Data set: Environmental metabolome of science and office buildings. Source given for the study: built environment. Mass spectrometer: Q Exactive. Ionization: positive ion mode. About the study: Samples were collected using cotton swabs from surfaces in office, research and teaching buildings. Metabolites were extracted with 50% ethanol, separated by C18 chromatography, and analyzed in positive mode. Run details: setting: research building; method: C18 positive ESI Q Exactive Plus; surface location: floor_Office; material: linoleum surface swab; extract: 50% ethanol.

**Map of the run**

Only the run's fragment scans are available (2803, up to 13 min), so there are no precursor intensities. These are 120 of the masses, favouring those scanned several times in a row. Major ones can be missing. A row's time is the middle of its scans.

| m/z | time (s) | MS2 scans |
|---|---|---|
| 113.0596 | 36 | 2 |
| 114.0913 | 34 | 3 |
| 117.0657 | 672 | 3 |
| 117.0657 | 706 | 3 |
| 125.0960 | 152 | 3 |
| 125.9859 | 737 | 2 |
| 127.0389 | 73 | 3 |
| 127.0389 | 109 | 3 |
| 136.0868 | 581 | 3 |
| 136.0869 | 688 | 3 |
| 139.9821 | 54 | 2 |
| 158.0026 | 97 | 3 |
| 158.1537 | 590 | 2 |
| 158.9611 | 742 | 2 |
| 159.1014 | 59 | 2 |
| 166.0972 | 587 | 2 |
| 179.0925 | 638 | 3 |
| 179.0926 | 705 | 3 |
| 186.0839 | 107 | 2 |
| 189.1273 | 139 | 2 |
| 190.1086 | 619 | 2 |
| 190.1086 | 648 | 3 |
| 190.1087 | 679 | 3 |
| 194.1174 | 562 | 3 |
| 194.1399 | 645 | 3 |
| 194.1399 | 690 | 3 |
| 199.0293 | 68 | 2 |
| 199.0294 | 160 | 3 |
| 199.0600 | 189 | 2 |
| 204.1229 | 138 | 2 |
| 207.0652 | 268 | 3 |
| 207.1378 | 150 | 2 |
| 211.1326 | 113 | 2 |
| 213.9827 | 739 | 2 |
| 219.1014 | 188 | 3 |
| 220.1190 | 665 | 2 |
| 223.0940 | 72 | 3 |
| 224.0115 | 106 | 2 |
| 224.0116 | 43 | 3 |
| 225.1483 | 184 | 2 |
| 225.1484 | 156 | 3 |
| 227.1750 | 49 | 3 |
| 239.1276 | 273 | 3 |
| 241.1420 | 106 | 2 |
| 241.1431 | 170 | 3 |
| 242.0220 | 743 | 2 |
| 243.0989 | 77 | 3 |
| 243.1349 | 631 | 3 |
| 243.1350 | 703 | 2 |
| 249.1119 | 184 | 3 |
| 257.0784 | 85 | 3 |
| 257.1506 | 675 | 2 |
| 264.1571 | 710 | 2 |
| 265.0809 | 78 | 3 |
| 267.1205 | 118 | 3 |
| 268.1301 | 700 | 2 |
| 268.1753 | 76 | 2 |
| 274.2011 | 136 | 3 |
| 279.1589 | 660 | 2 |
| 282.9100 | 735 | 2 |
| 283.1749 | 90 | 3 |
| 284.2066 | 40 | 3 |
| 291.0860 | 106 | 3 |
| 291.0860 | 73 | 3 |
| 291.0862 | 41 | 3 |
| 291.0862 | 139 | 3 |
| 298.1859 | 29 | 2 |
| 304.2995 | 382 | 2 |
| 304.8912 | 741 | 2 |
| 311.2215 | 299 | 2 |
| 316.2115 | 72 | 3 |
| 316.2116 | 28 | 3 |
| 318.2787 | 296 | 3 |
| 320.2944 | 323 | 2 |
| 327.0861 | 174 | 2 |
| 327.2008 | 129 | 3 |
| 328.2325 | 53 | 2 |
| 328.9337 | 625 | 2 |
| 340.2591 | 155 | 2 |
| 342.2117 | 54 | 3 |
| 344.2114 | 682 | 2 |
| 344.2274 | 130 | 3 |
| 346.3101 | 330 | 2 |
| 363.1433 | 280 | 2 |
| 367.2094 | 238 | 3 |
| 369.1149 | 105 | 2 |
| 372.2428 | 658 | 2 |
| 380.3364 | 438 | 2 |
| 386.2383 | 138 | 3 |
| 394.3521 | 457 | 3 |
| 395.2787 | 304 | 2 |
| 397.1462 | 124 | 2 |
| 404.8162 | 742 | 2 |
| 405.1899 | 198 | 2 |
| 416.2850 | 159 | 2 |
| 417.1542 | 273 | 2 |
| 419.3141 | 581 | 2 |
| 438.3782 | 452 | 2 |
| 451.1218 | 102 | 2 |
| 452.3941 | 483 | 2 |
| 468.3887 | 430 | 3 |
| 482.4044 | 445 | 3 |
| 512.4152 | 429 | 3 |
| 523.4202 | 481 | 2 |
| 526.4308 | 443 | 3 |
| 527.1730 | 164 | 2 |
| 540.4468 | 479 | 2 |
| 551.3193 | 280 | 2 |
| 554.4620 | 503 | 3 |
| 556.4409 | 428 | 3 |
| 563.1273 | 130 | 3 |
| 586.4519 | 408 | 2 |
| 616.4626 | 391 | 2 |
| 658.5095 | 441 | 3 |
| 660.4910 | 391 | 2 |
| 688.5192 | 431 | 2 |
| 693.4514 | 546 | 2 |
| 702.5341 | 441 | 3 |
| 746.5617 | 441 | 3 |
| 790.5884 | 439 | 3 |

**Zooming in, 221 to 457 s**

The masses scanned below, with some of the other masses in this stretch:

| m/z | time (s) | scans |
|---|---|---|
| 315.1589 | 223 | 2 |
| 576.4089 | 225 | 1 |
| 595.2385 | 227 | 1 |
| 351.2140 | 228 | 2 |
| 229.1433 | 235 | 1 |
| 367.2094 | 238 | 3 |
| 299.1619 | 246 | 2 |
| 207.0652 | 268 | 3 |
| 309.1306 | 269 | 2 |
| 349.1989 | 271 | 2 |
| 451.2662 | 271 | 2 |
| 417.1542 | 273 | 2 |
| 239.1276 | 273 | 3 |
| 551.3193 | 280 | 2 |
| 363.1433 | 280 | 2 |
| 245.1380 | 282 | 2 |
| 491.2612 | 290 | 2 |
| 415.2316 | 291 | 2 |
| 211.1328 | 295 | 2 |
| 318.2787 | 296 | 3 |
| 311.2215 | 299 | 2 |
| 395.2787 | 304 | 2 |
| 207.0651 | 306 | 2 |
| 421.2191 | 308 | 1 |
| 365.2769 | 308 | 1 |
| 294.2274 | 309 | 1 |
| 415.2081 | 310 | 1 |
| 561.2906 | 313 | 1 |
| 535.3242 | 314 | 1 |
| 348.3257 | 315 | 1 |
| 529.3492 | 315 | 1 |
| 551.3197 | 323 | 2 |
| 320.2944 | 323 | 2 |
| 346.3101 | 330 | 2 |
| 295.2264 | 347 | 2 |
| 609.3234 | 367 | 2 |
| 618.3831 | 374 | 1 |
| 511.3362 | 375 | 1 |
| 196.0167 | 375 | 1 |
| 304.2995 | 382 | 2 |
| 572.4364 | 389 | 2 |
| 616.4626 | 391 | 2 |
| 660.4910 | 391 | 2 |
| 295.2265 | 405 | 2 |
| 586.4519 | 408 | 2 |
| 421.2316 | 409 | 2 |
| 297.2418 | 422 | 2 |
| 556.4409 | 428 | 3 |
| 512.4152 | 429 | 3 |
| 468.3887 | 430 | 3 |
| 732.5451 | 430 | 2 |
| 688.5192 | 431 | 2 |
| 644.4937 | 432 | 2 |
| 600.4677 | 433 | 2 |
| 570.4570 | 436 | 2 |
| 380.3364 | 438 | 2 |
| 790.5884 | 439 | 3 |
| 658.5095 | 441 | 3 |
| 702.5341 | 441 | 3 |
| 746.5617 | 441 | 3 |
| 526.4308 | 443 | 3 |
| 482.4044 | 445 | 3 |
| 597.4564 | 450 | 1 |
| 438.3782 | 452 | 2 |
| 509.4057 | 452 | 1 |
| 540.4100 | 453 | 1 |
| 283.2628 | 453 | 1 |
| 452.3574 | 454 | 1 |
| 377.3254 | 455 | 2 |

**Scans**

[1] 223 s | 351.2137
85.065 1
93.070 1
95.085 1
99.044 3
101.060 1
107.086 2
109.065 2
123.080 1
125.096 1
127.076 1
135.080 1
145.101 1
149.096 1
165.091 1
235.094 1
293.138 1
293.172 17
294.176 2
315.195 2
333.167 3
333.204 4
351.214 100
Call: Tentative composition C18H32NaO5+.
Peaks: 85.065 = C5H9O+; 93.070 = C7H9+; 95.085 = C7H11+; 99.044 = C5H7O2+; 101.060 = C5H9O2+; 107.086 = C8H11+; 109.065 = C7H9O+; 123.080 = C8H11O+; 125.096 = C8H13O+; 127.076 = C7H11O2+; 135.080 = C9H11O+; 145.101 = C11H13+; 149.096 = C10H13O+; 165.091 = C10H13O2+; 235.094 = C11H16NaO4+ (loss of C7H16O); 293.172 = C15H26NaO4+ (loss of C3H6O); 333.204 = C18H30NaO4+ (loss of H2O); 351.214 = C18H32NaO5+ precursor

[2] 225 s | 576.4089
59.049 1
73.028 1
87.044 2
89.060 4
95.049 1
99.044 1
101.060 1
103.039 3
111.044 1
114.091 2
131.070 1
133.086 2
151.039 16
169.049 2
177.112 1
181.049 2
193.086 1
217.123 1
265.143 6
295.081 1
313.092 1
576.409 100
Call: C29H55N5NaO5+; most likely C29H55N5O5 as [M+Na]+. No structure assigned. This ion alone may not settle the call.
Peaks: 59.049 = C3H7O+; 73.028 = C3H5O2+; 87.044 = C4H7O2+; 95.049 = C6H7O+; 99.044 = C5H7O2+; 101.060 = C5H9O2+; 103.039 = C4H7O3+; 111.044 = C6H7O2+; 114.091 = C6H12NO+; 151.039 = C8H7O3+; 169.049 = C8H9O4+; 193.086 = C11H13O3+; 265.143 = C15H21O4+; 576.409 = C29H55N5NaO5+ precursor

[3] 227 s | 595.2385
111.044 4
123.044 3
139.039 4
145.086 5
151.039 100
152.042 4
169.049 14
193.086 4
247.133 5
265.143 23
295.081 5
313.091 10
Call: Tentative composition C29H39O13+.
Peaks: 139.039 = C7H7O3+; 145.086 = C7H13O3+; 151.039 = C8H7O3+; 169.049 = C8H9O4+; 247.133 = C15H19O3+; 265.143 = C15H21O4+; 295.081 = C14H15O7+; 313.091 = C14H17O8+

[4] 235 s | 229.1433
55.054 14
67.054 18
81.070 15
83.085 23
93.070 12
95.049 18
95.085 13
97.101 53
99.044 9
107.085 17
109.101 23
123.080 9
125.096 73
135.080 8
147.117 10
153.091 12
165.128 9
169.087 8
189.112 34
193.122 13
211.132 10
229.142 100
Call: C12H21O4+; most likely C12H20O4 as [M+H]+. No structure assigned.
Peaks: 55.054 = C4H7+ (loss of C8H14O4); 67.054 = C5H7+ (loss of C7H14O4); 81.070 = C6H9+ (loss of C6H12O4); 83.085 = C6H11+ (loss of C6H10O4); 93.070 = C7H9+ (loss of C5H12O4); 95.049 = C6H7O+ (loss of C6H14O3); 95.085 = C7H11+ (loss of C5H10O4); 97.101 = C7H13+ (loss of C5H8O4); 99.044 = C5H7O2+ (loss of C7H14O2); 107.085 = C8H11+ (loss of C4H10O4); 109.101 = C8H13+ (loss of C4H8O4); 123.080 = C8H11O+ (loss of C4H10O3); 125.096 = C8H13O+ (loss of C4H8O3); 135.080 = C9H11O+; 147.117 = C11H15+; 153.091 = C9H13O2+ (loss of C3H8O2); 165.128 = C11H17O+ (loss of CH2O2 + H2O); 169.087 = C9H13O3+ (loss of C3H8O); 189.112 = C9H17O4+ (loss of C3H4); 193.122 = C12H17O2+ (loss of 2 H2O); 229.142 = C12H21O4+ precursor
Ranked candidates for C12H20O4 [M+H]+: 1,5-dioxacyclotetradecane-6,14-dione, O=C1CCCCCCCC(=O)OCCCO1 (19%); 2-methyl-1,4-dioxacyclotridecane-5,13-dione, CC1COC(=O)CCCCCCCC(=O)O1 (12%); none of these (69%)

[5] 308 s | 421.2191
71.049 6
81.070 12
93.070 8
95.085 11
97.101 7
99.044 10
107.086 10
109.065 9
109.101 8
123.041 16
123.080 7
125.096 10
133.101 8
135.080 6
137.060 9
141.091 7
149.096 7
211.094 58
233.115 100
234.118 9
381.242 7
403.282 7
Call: Formula candidates: C21H34NaO7+, score 0.24. Fragments with one fitting formula: 149.096 C10H13O+, 141.091 C8H13O2+, 137.060 C8H9O2+, 135.080 C9H11O+, 133.101 C10H13+, 125.096 C8H13O+, 123.080 C8H11O+, 109.101 C8H13+, 109.065 C7H9O+, 107.086 C8H11+, 99.044 C5H7O2+, 97.101 C7H13+, 95.085 C7H11+, 93.070 C7H9+, 81.070 C6H9+, 71.049 C4H7O+.

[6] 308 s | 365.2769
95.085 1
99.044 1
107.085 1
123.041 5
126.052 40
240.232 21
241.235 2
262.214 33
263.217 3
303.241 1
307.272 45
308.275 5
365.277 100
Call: Likely Lauramidopropyl betaine, CCCCCCCCCCCC(=O)NCCC[N+](C)(C)CC(=O)[O-] or a close isomer (C19H38N2O3, [M+Na]+).
Peaks: 123.041 = C5H8NaO2+; 126.052 = C4H9NNaO2+; 240.232 = C15H30NO+ (loss of C4H8NNaO2); 262.214 = C15H29NNaO+ (loss of C4H9NO2); 307.272 = C17H36N2NaO+ (loss of C2H2O2); 365.277 = C19H38N2NaO3+ precursor

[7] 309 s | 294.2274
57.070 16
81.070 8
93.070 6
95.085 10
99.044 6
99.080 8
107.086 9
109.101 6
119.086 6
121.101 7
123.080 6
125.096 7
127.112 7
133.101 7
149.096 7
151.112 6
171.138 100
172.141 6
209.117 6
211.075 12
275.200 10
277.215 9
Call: C14H32NO5+; most likely C14H28O5 as [M+NH4]+. No structure assigned. Some main peaks are unassigned, so the spectrum may be mixed.

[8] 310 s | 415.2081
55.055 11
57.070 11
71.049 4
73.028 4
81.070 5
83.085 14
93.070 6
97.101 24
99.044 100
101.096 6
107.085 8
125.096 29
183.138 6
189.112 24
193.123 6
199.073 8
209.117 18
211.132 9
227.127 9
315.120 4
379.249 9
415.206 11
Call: Formula candidates: C22H32NaO6+, score 0.10. Fragments with one fitting formula: 125.096 C8H13O+, 107.085 C8H11+, 101.096 C6H13O+, 99.044 C5H7O2+, 97.101 C7H13+, 93.070 C7H9+, 83.085 C6H11+, 81.070 C6H9+, 57.070 C4H9+, 55.055 C4H7+.

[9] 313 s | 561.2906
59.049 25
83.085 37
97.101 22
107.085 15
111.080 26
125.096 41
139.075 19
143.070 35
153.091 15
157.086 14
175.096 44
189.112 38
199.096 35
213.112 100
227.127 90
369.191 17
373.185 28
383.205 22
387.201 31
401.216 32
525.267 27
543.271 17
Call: Tentative composition C27H45O12+.
Peaks: 59.049 = C3H7O+; 83.085 = C6H11+; 97.101 = C7H13+; 107.085 = C8H11+; 111.080 = C7H11O+; 125.096 = C8H13O+; 139.075 = C8H11O2+; 143.070 = C7H11O3+; 153.091 = C9H13O2+; 157.086 = C8H13O3+; 175.096 = C8H15O4+; 189.112 = C9H17O4+; 199.096 = C10H15O4+; 213.112 = C11H17O4+; 227.127 = C12H19O4+; 369.191 = C19H29O7+ (loss of C8H16O5); 373.185 = C18H29O8+ (loss of C9H16O4); 383.205 = C20H31O7+ (loss of C7H14O5); 387.201 = C19H31O8+ (loss of C8H14O4); 401.216 = C20H33O8+ (loss of C7H12O4); 525.267 = C27H41O10+ (loss of 2 H2O)

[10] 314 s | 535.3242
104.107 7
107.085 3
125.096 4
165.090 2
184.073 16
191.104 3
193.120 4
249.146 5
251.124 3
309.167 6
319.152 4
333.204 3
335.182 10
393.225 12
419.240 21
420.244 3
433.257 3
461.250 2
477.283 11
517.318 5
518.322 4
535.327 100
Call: Fragments with one fitting formula: 125.096 C8H13O+, 107.085 C8H11+, 104.107 C5H14NO+. Commonly read as 104.107 (choline), though other structures fit.

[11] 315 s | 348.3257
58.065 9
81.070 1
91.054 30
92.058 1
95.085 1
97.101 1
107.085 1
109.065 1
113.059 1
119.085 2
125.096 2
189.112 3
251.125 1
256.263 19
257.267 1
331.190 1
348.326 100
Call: C23H42NO+; most likely C23H42NO as [M]+. No structure assigned. Class: Benzene and substituted derivatives.
Peaks: 58.065 = C3H8N+; 91.054 = C7H7+; 119.085 = C9H11+; 125.096 = C8H13O+; 256.263 = C16H34NO+ (loss of C7H8); 348.326 = C23H42NO+ precursor
Ranked candidates for C23H42NO [M]+: C[N+](C)(CCCCCCCCCCCCCCO)Cc1ccccc1 (in silico) (18%); none of these (82%)

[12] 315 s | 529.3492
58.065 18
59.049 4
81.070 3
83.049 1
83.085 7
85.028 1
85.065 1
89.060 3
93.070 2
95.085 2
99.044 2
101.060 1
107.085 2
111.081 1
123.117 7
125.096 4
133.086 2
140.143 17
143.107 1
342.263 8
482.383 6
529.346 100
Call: Fragments with one fitting formula: 143.107 C8H15O2+, 140.143 C9H18N+, 133.086 C6H13O3+, 125.096 C8H13O+, 123.117 C9H15+, 111.081 C7H11O+, 107.085 C8H11+, 101.060 C5H9O2+, 99.044 C5H7O2+, 95.085 C7H11+, 93.070 C7H9+, 89.060 C4H9O2+, 85.065 C5H9O+, 85.028 C4H5O2+, 83.085 C6H11+, 83.049 C5H7O+, 81.070 C6H9+, 59.049 C3H7O+, 58.065 C3H8N+. Commonly read as 89.060 (polyethylene glycol unit), though other structures fit.

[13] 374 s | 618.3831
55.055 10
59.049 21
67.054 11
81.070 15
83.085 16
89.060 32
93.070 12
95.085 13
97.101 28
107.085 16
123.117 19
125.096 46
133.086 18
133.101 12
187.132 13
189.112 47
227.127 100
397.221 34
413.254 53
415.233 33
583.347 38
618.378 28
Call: Tentative composition C31H56NO11+.
Peaks: 55.055 = C4H7+; 59.049 = C3H7O+; 67.054 = C5H7+; 81.070 = C6H9+; 83.085 = C6H11+; 89.060 = C4H9O2+; 93.070 = C7H9+; 95.085 = C7H11+; 97.101 = C7H13+; 107.085 = C8H11+; 123.117 = C9H15+; 125.096 = C8H13O+; 133.086 = C6H13O3+; 133.101 = C10H13+; 187.132 = C10H19O3+; 189.112 = C9H17O4+; 227.127 = C12H19O4+; 397.221 = C21H33O7+; 413.254 = C22H37O7+; 415.233 = C21H35O8+; 583.347 = C31H51O10+ (loss of H2O + NH3); 618.378 = C31H56NO11+ precursor

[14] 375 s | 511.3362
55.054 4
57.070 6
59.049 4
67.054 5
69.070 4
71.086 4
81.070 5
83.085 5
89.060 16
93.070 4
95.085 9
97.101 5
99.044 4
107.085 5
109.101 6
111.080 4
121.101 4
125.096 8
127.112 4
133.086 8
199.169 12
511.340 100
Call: Formula candidates: C27H47N2O7+, score 0.18. Fragments with one fitting formula: 133.086 C6H13O3+, 127.112 C8H15O+, 125.096 C8H13O+, 121.101 C9H13+, 111.080 C7H11O+, 109.101 C8H13+, 107.085 C8H11+, 99.044 C5H7O2+, 97.101 C7H13+, 95.085 C7H11+, 93.070 C7H9+, 89.060 C4H9O2+, 83.085 C6H11+, 81.070 C6H9+, 71.086 C5H11+, 69.070 C5H9+, 67.054 C5H7+, 59.049 C3H7O+, 57.070 C4H9+, 55.054 C4H7+. Commonly read as 133.086 (polyethylene glycol unit), 89.060 (polyethylene glycol unit), though other structures fit.

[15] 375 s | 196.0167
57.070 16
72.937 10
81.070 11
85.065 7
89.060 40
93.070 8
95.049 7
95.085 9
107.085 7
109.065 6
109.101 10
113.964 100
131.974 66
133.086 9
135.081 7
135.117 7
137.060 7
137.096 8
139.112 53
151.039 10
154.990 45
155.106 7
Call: Reads as iron adduct ion (FeC6H10N3O+). A better scan would help confirm this.

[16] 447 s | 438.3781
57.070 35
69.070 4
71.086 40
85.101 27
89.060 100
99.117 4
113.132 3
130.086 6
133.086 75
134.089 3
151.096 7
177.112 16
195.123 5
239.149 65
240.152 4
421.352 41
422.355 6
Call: C23H52NO6+; most likely C23H48O6 as [M+NH4]+. No structure assigned. Class: Organooxygen compounds.
Peaks: 57.070 = C4H9+; 71.086 = C5H11+; 85.101 = C6H13+; 99.117 = C7H15+; 151.096 = C6H15O4+; 195.123 = C8H19O5+; 239.149 = C10H23O6+ (loss of C13H29N); 421.352 = C23H49O6+ (loss of NH3)

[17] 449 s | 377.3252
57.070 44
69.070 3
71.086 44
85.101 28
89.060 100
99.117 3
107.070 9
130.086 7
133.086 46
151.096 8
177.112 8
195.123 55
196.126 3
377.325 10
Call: Ion formula C21H45O5+; adduct and structure open. Class: Organooxygen compounds.
Peaks: 57.070 = C4H9+; 71.086 = C5H11+; 85.101 = C6H13+; 107.070 = C4H11O3+; 151.096 = C6H15O4+; 195.123 = C8H19O5+ (loss of C13H26); 377.325 = C21H45O5+ precursor

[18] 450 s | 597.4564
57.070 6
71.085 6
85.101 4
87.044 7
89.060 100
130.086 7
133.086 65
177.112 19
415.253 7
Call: C31H65O10+; most likely C31H64O10 as [M+H]+. No structure assigned.
Peaks: 57.070 = C4H9+; 71.085 = C5H11+; 85.101 = C6H13+; 87.044 = C4H7O2+; 89.060 = C4H9O2+; 133.086 = C6H13O3+; 177.112 = C8H17O4+; 415.253 = C18H39O10+ (loss of C13H26)
Ranked candidates for C31H64O10 [M+H]+: CCCCCCCCCCCCCOCCOCCOCCOCCOCCOCCOCCOCCOCCO (15%); none of these (85%)

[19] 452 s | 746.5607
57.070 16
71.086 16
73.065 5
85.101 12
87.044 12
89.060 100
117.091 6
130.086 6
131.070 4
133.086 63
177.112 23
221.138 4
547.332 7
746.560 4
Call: C37H80NO13+; most likely C37H76O13 as [M+NH4]+. No structure assigned. Class: Organooxygen compounds.
Peaks: 57.070 = C4H9+; 71.086 = C5H11+; 73.065 = C4H9O+; 85.101 = C6H13+; 87.044 = C4H7O2+; 89.060 = C4H9O2+; 117.091 = C6H13O2+; 131.070 = C6H11O3+; 133.086 = C6H13O3+; 177.112 = C8H17O4+; 221.138 = C10H21O5+; 547.332 = C24H51O13+ (loss of C13H29N); 746.560 = C37H80NO13+ precursor

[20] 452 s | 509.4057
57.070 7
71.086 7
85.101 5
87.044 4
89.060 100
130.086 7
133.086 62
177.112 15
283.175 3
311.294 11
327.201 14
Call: C27H57O8+; most likely C27H56O8 as [M+H]+. No structure assigned.
Peaks: 57.070 = C4H9+; 71.086 = C5H11+; 85.101 = C6H13+; 87.044 = C4H7O2+; 327.201 = C14H31O8+ (loss of C13H26)
Ranked candidates for C27H56O8 [M+H]+: CCCCCCCCCCCCCOCCOCCOCCOCCOCCOCCOCCO (17%); CCCCCCCCCCCC(C)OCCOCCOCCOCCOCCOCCOCCO (in silico) (8%); CC(C)CCCCCCCCCCOCCOCCOCCOCCOCCOCCOCCO (4%); none of these (71%)

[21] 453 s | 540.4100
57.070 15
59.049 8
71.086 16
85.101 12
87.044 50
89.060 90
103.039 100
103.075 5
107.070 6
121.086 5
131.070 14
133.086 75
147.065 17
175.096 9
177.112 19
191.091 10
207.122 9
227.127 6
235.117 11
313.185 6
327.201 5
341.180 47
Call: C27H58NO9+; most likely C27H54O9 as [M+NH4]+. No structure assigned. Class: Carboxylic acids and derivatives.
Peaks: 57.070 = C4H9+; 59.049 = C3H7O+; 71.086 = C5H11+; 85.101 = C6H13+; 87.044 = C4H7O2+; 89.060 = C4H9O2+; 103.039 = C4H7O3+; 103.075 = C5H11O2+; 107.070 = C4H11O3+; 121.086 = C5H13O3+; 131.070 = C6H11O3+; 133.086 = C6H13O3+; 147.065 = C6H11O4+; 175.096 = C8H15O4+; 177.112 = C8H17O4+; 191.091 = C8H15O5+; 207.122 = C9H19O5+; 227.127 = C12H19O4+; 235.117 = C10H19O6+; 313.185 = C13H29O8+; 327.201 = C14H31O8+; 341.180 = C14H29O9+ (loss of C13H29N)
Ranked candidates for C27H54O9 [M+NH4]+: CCCCCCCCCCCCCOCCOCCOCCOCCOCCOCCOCC(=O)O (13%); none of these (87%)

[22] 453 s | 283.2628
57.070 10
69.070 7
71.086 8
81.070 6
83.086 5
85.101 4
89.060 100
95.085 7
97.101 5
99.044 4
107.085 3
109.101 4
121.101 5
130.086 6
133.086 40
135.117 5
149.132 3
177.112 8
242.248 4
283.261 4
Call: Ion formula C18H35O2+; adduct and structure open. Possibly formed in the source.
Peaks: 57.070 = C4H9+; 69.070 = C5H9+; 71.086 = C5H11+; 81.070 = C6H9+; 83.086 = C6H11+; 85.101 = C6H13+ (loss of C12H22O2); 95.085 = C7H11+ (loss of C11H24O2); 97.101 = C7H13+ (loss of C11H22O2); 109.101 = C8H13+ (loss of C10H22O2); 121.101 = C9H13+; 135.117 = C10H15+; 283.261 = C18H35O2+ precursor

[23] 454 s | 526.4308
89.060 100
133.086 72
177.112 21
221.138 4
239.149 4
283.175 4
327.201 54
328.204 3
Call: C27H60NO8+; most likely C27H56O8 as [M+NH4]+. No structure assigned.
Peaks: 327.201 = C14H31O8+ (loss of C13H29N)
Ranked candidates for C27H56O8 [M+NH4]+: CCCCCCCCCCCCCOCCOCCOCCOCCOCCOCCOCCO (19%); CCCCCCCCCCCC(C)OCCOCCOCCOCCOCCOCCOCCO (in silico) (10%); none of these (71%)

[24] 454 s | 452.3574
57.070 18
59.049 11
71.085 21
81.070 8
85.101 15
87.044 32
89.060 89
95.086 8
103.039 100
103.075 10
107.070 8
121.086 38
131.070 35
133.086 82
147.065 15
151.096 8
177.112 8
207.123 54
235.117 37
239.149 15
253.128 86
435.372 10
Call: C23H50NO7+; most likely C23H46O7 as [M+NH4]+. No structure assigned. Class: Carboxylic acids and derivatives.
Peaks: 57.070 = C4H9+; 59.049 = C3H7O+; 71.085 = C5H11+; 81.070 = C6H9+; 85.101 = C6H13+; 87.044 = C4H7O2+; 89.060 = C4H9O2+; 95.086 = C7H11+; 103.039 = C4H7O3+; 103.075 = C5H11O2+; 107.070 = C4H11O3+; 121.086 = C5H13O3+; 131.070 = C6H11O3+; 133.086 = C6H13O3+; 147.065 = C6H11O4+; 151.096 = C6H15O4+; 177.112 = C8H17O4+; 207.123 = C9H19O5+; 235.117 = C10H19O6+; 239.149 = C10H23O6+; 253.128 = C10H21O7+ (loss of C13H29N)

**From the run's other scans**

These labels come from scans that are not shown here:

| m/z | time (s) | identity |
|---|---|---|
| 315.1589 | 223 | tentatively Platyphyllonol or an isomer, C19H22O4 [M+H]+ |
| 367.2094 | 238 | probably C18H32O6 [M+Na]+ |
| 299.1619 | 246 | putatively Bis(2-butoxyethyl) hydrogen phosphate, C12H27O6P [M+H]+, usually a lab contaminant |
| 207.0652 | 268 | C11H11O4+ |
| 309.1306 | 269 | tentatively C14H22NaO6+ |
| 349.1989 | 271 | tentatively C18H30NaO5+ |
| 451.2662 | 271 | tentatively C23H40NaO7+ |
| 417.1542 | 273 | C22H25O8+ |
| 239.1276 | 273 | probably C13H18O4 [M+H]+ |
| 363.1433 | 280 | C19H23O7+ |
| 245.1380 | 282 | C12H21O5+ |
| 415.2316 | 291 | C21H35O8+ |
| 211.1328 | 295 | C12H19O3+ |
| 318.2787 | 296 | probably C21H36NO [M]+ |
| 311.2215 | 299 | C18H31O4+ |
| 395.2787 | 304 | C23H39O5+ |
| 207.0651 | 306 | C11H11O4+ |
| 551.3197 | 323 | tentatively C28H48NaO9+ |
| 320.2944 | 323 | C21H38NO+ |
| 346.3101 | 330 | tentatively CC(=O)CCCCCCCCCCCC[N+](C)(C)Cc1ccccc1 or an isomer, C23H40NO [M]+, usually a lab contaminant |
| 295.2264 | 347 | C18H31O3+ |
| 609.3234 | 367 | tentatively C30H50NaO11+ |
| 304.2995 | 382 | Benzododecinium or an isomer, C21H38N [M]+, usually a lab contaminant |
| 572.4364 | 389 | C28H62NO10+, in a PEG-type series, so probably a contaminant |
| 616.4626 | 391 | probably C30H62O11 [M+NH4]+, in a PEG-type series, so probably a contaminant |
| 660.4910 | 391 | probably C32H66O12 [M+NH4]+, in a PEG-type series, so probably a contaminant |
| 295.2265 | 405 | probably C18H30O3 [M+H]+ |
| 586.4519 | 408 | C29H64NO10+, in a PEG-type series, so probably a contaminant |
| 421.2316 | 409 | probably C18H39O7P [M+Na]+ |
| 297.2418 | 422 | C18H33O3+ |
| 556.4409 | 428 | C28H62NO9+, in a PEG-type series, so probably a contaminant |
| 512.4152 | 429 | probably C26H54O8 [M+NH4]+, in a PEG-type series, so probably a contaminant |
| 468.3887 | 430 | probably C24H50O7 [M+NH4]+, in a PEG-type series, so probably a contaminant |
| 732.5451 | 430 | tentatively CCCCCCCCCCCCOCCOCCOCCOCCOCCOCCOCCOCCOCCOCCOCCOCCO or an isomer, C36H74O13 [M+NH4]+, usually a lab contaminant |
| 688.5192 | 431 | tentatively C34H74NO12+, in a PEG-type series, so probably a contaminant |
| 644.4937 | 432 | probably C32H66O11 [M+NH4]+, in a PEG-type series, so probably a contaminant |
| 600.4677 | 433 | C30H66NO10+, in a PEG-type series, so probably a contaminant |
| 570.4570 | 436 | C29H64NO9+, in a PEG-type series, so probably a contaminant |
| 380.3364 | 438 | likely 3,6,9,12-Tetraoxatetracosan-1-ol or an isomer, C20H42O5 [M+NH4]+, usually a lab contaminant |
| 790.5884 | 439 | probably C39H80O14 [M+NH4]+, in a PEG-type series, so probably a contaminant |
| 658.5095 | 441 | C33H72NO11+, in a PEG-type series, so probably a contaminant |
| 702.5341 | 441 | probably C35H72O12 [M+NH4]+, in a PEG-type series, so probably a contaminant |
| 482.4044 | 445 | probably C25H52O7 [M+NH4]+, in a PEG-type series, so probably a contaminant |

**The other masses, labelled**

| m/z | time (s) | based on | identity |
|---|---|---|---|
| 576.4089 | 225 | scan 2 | probably C29H55N5O5 [M+Na]+ |
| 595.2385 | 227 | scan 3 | tentatively C29H39O13+ |
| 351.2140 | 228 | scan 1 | tentatively C18H32NaO5+ |
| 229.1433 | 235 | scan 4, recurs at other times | probably C12H20O4 [M+H]+ (perhaps background, or a peak's tail) |
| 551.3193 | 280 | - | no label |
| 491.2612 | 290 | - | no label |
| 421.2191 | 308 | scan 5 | no label |
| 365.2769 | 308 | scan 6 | likely Lauramidopropyl betaine or an isomer, C19H38N2O3 [M+Na]+, usually a lab contaminant |
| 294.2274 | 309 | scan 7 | probably C14H28O5 [M+NH4]+ (the spectrum may be mixed) |
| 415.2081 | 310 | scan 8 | no label |
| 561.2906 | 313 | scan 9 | tentatively C27H45O12+ |
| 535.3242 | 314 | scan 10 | no label |
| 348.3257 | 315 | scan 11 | probably C23H42NO [M]+ |
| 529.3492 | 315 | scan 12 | no label |
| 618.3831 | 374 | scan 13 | tentatively C31H56NO11+ |
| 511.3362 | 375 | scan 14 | no label |
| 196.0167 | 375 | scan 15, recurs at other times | probably an iron adduct ion (perhaps background, or a peak's tail) |
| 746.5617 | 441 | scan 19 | probably C37H76O13 [M+NH4]+, in a PEG-type series, so probably a contaminant |
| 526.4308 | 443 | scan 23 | probably C27H56O8 [M+NH4]+, in a PEG-type series, so probably a contaminant |
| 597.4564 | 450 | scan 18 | probably C31H64O10 [M+H]+, in a PEG-type series, so probably a contaminant |
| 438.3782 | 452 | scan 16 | probably C23H48O6 [M+NH4]+, in a PEG-type series, so probably a contaminant |
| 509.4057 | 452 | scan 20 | probably C27H56O8 [M+H]+, in a PEG-type series, so probably a contaminant |
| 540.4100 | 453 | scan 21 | probably C27H54O9 [M+NH4]+, in a PEG-type series, so probably a contaminant |
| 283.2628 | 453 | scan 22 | C18H35O2+ |
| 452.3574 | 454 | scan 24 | probably C23H46O7 [M+NH4]+, in a PEG-type series, so probably a contaminant |
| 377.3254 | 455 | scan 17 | C21H45O5+, in a PEG-type series, so probably a contaminant |